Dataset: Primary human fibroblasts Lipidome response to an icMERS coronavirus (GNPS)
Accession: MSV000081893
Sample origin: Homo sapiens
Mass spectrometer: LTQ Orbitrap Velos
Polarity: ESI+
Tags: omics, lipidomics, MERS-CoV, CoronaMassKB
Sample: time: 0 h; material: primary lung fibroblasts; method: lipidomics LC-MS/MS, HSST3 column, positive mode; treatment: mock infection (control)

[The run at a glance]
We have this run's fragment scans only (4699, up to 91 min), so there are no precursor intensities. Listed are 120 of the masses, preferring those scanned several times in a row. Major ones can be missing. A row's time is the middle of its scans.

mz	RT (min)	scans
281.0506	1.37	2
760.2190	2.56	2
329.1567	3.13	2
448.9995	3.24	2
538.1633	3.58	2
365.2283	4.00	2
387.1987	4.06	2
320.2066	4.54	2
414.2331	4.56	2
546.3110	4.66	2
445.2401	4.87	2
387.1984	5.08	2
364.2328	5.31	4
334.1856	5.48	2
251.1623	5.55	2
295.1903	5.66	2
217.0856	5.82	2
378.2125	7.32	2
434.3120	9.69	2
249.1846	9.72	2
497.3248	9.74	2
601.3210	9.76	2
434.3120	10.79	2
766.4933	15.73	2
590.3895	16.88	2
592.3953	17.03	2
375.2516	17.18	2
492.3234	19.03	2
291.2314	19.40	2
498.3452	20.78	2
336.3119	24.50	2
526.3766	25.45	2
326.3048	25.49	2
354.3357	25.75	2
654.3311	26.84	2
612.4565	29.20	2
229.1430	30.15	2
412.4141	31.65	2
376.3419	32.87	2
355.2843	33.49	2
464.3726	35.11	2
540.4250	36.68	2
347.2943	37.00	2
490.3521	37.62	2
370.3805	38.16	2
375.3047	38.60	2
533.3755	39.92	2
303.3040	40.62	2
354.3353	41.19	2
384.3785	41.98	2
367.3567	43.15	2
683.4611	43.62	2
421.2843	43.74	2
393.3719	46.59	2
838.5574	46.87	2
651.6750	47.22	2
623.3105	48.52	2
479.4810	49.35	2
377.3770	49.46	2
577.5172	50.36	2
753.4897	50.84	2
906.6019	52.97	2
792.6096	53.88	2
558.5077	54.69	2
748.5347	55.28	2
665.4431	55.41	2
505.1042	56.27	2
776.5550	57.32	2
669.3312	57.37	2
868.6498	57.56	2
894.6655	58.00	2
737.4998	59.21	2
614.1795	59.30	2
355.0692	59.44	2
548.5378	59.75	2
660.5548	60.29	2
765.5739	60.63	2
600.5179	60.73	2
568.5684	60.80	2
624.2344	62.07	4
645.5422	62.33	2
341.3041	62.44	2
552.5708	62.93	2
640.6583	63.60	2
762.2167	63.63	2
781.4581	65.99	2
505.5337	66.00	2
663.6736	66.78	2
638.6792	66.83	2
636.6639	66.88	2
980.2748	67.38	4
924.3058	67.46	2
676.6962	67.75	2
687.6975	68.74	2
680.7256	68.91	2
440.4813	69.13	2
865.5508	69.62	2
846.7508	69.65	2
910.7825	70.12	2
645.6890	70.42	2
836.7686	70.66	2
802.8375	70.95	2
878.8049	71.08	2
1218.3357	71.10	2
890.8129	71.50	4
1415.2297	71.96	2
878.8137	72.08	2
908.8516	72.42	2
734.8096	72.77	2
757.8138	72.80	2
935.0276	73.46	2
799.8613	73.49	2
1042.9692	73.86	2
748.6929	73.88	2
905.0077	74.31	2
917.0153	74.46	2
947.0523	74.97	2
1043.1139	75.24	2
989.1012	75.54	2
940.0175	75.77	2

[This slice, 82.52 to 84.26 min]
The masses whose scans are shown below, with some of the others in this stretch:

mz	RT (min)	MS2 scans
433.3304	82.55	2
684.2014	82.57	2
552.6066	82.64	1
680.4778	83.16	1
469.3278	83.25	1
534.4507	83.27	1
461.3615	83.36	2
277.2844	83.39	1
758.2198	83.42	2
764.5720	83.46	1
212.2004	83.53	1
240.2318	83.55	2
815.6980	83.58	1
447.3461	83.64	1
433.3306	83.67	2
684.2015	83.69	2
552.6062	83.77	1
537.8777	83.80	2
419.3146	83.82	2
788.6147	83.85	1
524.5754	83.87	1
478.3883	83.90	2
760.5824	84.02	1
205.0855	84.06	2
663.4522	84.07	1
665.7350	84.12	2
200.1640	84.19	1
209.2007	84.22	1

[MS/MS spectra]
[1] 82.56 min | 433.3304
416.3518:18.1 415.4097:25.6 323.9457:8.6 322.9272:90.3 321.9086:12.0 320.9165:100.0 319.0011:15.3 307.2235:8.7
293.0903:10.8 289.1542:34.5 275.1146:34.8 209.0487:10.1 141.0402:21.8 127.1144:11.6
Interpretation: Tentative composition C27H45O4+. Some main peaks are unassigned, so the spectrum may be mixed.

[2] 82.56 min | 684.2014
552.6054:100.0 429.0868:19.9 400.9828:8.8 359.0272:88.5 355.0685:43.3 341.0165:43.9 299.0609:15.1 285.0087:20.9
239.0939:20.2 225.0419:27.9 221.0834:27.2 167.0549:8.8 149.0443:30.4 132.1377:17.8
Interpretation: Likely siloxane background ion.

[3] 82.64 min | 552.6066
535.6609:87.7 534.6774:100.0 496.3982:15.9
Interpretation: Tentative composition C37H78NO+.

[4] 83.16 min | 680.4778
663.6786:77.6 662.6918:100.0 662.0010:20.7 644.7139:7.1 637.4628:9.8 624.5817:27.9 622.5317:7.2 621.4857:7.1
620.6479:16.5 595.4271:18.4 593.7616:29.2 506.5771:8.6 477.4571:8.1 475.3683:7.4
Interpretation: Tentative composition C42H67NO4P+. This ion alone may not settle the call.

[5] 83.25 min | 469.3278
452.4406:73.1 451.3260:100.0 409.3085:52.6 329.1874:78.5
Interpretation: Tentative composition C28H46NaO4+. This ion alone may not settle the call.

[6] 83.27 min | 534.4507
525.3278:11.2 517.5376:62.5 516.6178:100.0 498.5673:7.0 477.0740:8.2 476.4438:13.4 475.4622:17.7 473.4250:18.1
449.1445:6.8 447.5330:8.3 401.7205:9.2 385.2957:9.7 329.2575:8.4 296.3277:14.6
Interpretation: Tentative composition C33H60NO4+. This scan alone may not settle the call.

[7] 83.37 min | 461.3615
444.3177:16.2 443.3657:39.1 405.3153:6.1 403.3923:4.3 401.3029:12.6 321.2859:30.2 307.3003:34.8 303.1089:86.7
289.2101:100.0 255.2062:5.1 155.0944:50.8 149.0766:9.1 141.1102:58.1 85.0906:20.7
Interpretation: Tentative composition C29H49O4+. This scan alone may not settle the call. Some main peaks are unassigned, so the spectrum may be mixed.

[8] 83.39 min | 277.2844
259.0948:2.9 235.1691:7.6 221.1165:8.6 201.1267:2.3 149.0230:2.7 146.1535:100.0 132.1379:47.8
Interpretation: Low-mass fragments fit 146.1535 C8H20NO+, 132.1379 C7H18NO+.

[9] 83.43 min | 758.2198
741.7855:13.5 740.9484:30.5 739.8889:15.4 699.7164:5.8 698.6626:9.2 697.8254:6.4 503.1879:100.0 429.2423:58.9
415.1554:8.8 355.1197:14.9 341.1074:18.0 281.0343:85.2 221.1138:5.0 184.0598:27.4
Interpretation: Likely siloxane background ion. This scan alone may not settle the call.

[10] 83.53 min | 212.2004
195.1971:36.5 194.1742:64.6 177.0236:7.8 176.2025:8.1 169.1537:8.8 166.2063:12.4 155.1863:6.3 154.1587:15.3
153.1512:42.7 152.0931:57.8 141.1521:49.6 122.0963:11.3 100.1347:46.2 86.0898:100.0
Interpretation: Likely formula C13H25NO ([M+H]+, ion C13H26NO+). Some main peaks are unassigned, so the spectrum may be mixed.

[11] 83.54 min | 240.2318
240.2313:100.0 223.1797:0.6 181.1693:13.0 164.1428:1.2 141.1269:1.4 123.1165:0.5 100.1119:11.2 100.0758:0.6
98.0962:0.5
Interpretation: Tentative composition C15H30NO+.

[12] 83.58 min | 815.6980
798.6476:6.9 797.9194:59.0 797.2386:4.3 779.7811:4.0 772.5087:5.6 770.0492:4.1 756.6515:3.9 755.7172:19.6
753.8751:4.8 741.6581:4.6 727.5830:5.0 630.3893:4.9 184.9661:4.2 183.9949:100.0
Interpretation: Tentative composition C47H96N2O6P+.

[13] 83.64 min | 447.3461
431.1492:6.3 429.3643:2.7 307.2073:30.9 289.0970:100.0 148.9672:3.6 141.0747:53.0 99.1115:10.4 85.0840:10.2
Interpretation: Tentative composition C28H47O4+. This scan alone may not settle the call. Some main peaks are unassigned, so the spectrum may be mixed.

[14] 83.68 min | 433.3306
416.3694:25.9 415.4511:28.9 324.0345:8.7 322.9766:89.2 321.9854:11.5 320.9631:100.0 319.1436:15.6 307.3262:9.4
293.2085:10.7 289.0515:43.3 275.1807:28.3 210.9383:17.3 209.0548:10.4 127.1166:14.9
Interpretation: Tentative composition C27H45O4+. Some main peaks are unassigned, so the spectrum may be mixed.

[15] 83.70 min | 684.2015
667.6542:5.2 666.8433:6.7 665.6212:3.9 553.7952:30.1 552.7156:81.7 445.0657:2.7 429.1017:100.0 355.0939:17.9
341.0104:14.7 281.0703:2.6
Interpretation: Likely siloxane background ion. This scan alone may not settle the call.

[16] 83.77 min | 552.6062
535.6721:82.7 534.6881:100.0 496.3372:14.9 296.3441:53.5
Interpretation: Likely inorganic or metal-containing ion.

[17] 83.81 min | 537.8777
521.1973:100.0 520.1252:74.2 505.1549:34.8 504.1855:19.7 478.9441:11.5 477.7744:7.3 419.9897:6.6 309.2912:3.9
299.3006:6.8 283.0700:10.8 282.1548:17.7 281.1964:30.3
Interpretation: Likely inorganic or metal-containing ion. This scan alone may not settle the call.

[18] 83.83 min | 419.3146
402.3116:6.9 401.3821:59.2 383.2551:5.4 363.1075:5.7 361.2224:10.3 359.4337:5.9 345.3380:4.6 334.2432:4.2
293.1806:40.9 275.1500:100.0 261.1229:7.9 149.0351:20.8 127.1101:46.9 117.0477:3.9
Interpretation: Tentative composition C26H43O4+. Some main peaks are unassigned, so the spectrum may be mixed.

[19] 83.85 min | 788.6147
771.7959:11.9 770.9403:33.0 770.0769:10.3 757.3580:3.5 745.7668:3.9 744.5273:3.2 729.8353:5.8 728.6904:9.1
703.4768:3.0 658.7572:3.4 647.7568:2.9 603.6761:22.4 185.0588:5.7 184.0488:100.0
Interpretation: Tentative composition C44H87NO8P+.
Assigned peaks:
- 603.6761 C43H87+ (CNO8P lost)
- 185.0588 C12H9O2+

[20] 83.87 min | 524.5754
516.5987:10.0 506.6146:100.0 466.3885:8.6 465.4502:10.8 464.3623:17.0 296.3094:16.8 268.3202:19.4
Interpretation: Tentative composition C35H74NO+.

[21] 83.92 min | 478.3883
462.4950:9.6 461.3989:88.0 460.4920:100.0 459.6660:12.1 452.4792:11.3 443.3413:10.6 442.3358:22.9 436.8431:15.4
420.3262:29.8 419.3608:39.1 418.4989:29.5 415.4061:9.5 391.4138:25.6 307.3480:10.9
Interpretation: Tentative composition C29H52NO4+.

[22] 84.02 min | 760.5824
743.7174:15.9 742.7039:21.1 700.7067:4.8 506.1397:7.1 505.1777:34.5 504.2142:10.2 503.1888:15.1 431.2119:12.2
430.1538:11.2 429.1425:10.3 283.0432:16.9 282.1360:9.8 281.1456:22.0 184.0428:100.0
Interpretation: Tentative composition C42H83NO8P+.

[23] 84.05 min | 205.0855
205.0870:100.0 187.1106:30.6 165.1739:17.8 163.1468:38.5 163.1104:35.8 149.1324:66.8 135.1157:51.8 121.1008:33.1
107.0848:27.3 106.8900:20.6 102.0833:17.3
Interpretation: Tentative composition C12H13O3+. This scan alone may not settle the call.

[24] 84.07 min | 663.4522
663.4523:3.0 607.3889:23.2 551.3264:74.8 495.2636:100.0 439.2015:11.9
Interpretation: [M+H]+ of C42H63O4P; probably Tris(2,4-di-tert-butylphenyl)phosphate, CC(C)(C)c1ccc(OP(=O)(Oc2ccc(C(C)(C)C)cc2C(C)(C)C)Oc2ccc(C(C)(C)C)cc2C(C)(C)C)c(C(C)(C)C)c1 or a near isomer. Likely class: Organic phosphoric acids and derivatives.
Structure candidates for C42H63O4P [M+H]+, most likely first:
- Tris(2,4-di-tert-butylphenyl)phosphate, CC(C)(C)c1ccc(OP(=O)(Oc2ccc(C(C)(C)C)cc2C(C)(C)C)Oc2ccc(C(C)(C)C)cc2C(C)(C)C)c(C(C)(C)C)c1: 49%
- tris(3,5-ditert-butylphenyl) phosphate, CC(C)(C)c1cc(OP(=O)(Oc2cc(C(C)(C)C)cc(C(C)(C)C)c2)Oc2cc(C(C)(C)C)cc(C(C)(C)C)c2)cc(C(C)(C)C)c1: 4%
- none of these: 47%
Assigned peaks:
- 663.4523 C42H64O4P+ (precursor)
- 607.3889 C38H56O4P+ (C4H8 lost)
- 551.3264 C34H48O4P+ (C8H16 lost)
- 495.2636 C30H40O4P+ (C12H24 lost)
- 439.2015 C26H32O4P+

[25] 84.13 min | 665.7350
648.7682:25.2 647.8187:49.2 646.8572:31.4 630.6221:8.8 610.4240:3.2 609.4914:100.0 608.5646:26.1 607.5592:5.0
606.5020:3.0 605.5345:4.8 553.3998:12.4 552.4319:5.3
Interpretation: Likely inorganic or metal-containing ion. This scan alone may not settle the call.

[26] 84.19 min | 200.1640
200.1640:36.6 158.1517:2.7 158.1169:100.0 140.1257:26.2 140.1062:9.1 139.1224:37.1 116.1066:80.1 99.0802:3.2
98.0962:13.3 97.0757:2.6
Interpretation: Likely formula C11H21NO2 ([M+H]+, ion C11H22NO2+).
Assigned peaks:
- 200.1640 C11H22NO2+ (precursor)
- 158.1169 C8H16NO2+ (C3H6 lost)
- 140.1062 C8H14NO+ (C3H8O lost)
- 116.1066 C6H14NO+ (C5H8O lost)
- 98.0962 C6H12N+ (C5H10O2 lost)

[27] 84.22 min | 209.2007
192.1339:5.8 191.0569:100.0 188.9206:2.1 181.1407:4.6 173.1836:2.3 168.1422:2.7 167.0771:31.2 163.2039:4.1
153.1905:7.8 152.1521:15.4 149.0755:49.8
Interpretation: Composition C13H25N2+; not identified further. This scan alone may not settle the call. Some main peaks are unassigned, so the spectrum may be mixed.

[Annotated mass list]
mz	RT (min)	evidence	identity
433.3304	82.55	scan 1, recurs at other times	tentatively C27H45O4+ (the spectrum may be mixed) (perhaps background, or a peak's tail)
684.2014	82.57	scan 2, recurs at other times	probably a siloxane background ion (perhaps background, or a peak's tail)
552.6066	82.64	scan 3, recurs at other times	tentatively C37H78NO+ (perhaps background, or a peak's tail)
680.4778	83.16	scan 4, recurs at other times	tentatively C42H67NO4P+ (perhaps background, or a peak's tail)
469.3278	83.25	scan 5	tentatively C28H46NaO4+
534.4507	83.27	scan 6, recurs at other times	tentatively C33H60NO4+ (perhaps background, or a peak's tail)
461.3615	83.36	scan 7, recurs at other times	tentatively C29H49O4+ (the spectrum may be mixed) (perhaps background, or a peak's tail)
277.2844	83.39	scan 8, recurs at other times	no label (perhaps background, or a peak's tail)
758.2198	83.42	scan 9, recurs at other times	probably a siloxane background ion (perhaps background, or a peak's tail)
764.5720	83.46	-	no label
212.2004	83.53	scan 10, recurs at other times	probably C13H25NO [M+H]+ (the spectrum may be mixed) (perhaps background, or a peak's tail)
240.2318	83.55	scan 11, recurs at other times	tentatively C15H30NO+ (perhaps background, or a peak's tail)
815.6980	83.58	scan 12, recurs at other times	tentatively C47H96N2O6P+ (perhaps background, or a peak's tail)
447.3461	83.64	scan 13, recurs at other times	tentatively C28H47O4+ (the spectrum may be mixed) (perhaps background, or a peak's tail)
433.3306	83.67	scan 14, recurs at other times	tentatively C27H45O4+ (the spectrum may be mixed) (perhaps background, or a peak's tail)
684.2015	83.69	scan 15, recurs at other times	probably a siloxane background ion (perhaps background, or a peak's tail)
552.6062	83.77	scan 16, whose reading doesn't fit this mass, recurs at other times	no label (perhaps background, or a peak's tail)
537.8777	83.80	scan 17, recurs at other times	probably an inorganic or metal-containing ion (perhaps background, or a peak's tail)
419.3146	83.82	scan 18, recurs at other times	tentatively C26H43O4+ (the spectrum may be mixed) (perhaps background, or a peak's tail)
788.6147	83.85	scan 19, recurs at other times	tentatively C44H87NO8P+ (perhaps background, or a peak's tail)
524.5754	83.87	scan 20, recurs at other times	tentatively C35H74NO+ (perhaps background, or a peak's tail)
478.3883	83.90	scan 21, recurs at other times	tentatively C29H52NO4+ (perhaps background, or a peak's tail)
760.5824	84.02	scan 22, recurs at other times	tentatively C42H83NO8P+ (perhaps background, or a peak's tail)
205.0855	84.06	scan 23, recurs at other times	tentatively C12H13O3+ (perhaps background, or a peak's tail)
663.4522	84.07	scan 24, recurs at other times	likely Tris(2,4-di-tert-butylphenyl)phosphate or an isomer, C42H63O4P [M+H]+, usually a lab contaminant (perhaps background, or a peak's tail)
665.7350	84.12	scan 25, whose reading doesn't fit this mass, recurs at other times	no label (perhaps background, or a peak's tail)
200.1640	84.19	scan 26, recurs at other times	probably C11H21NO2 [M+H]+ (perhaps background, or a peak's tail)
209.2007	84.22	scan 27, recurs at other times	probably C13H25N2+ (the spectrum may be mixed) (perhaps background, or a peak's tail)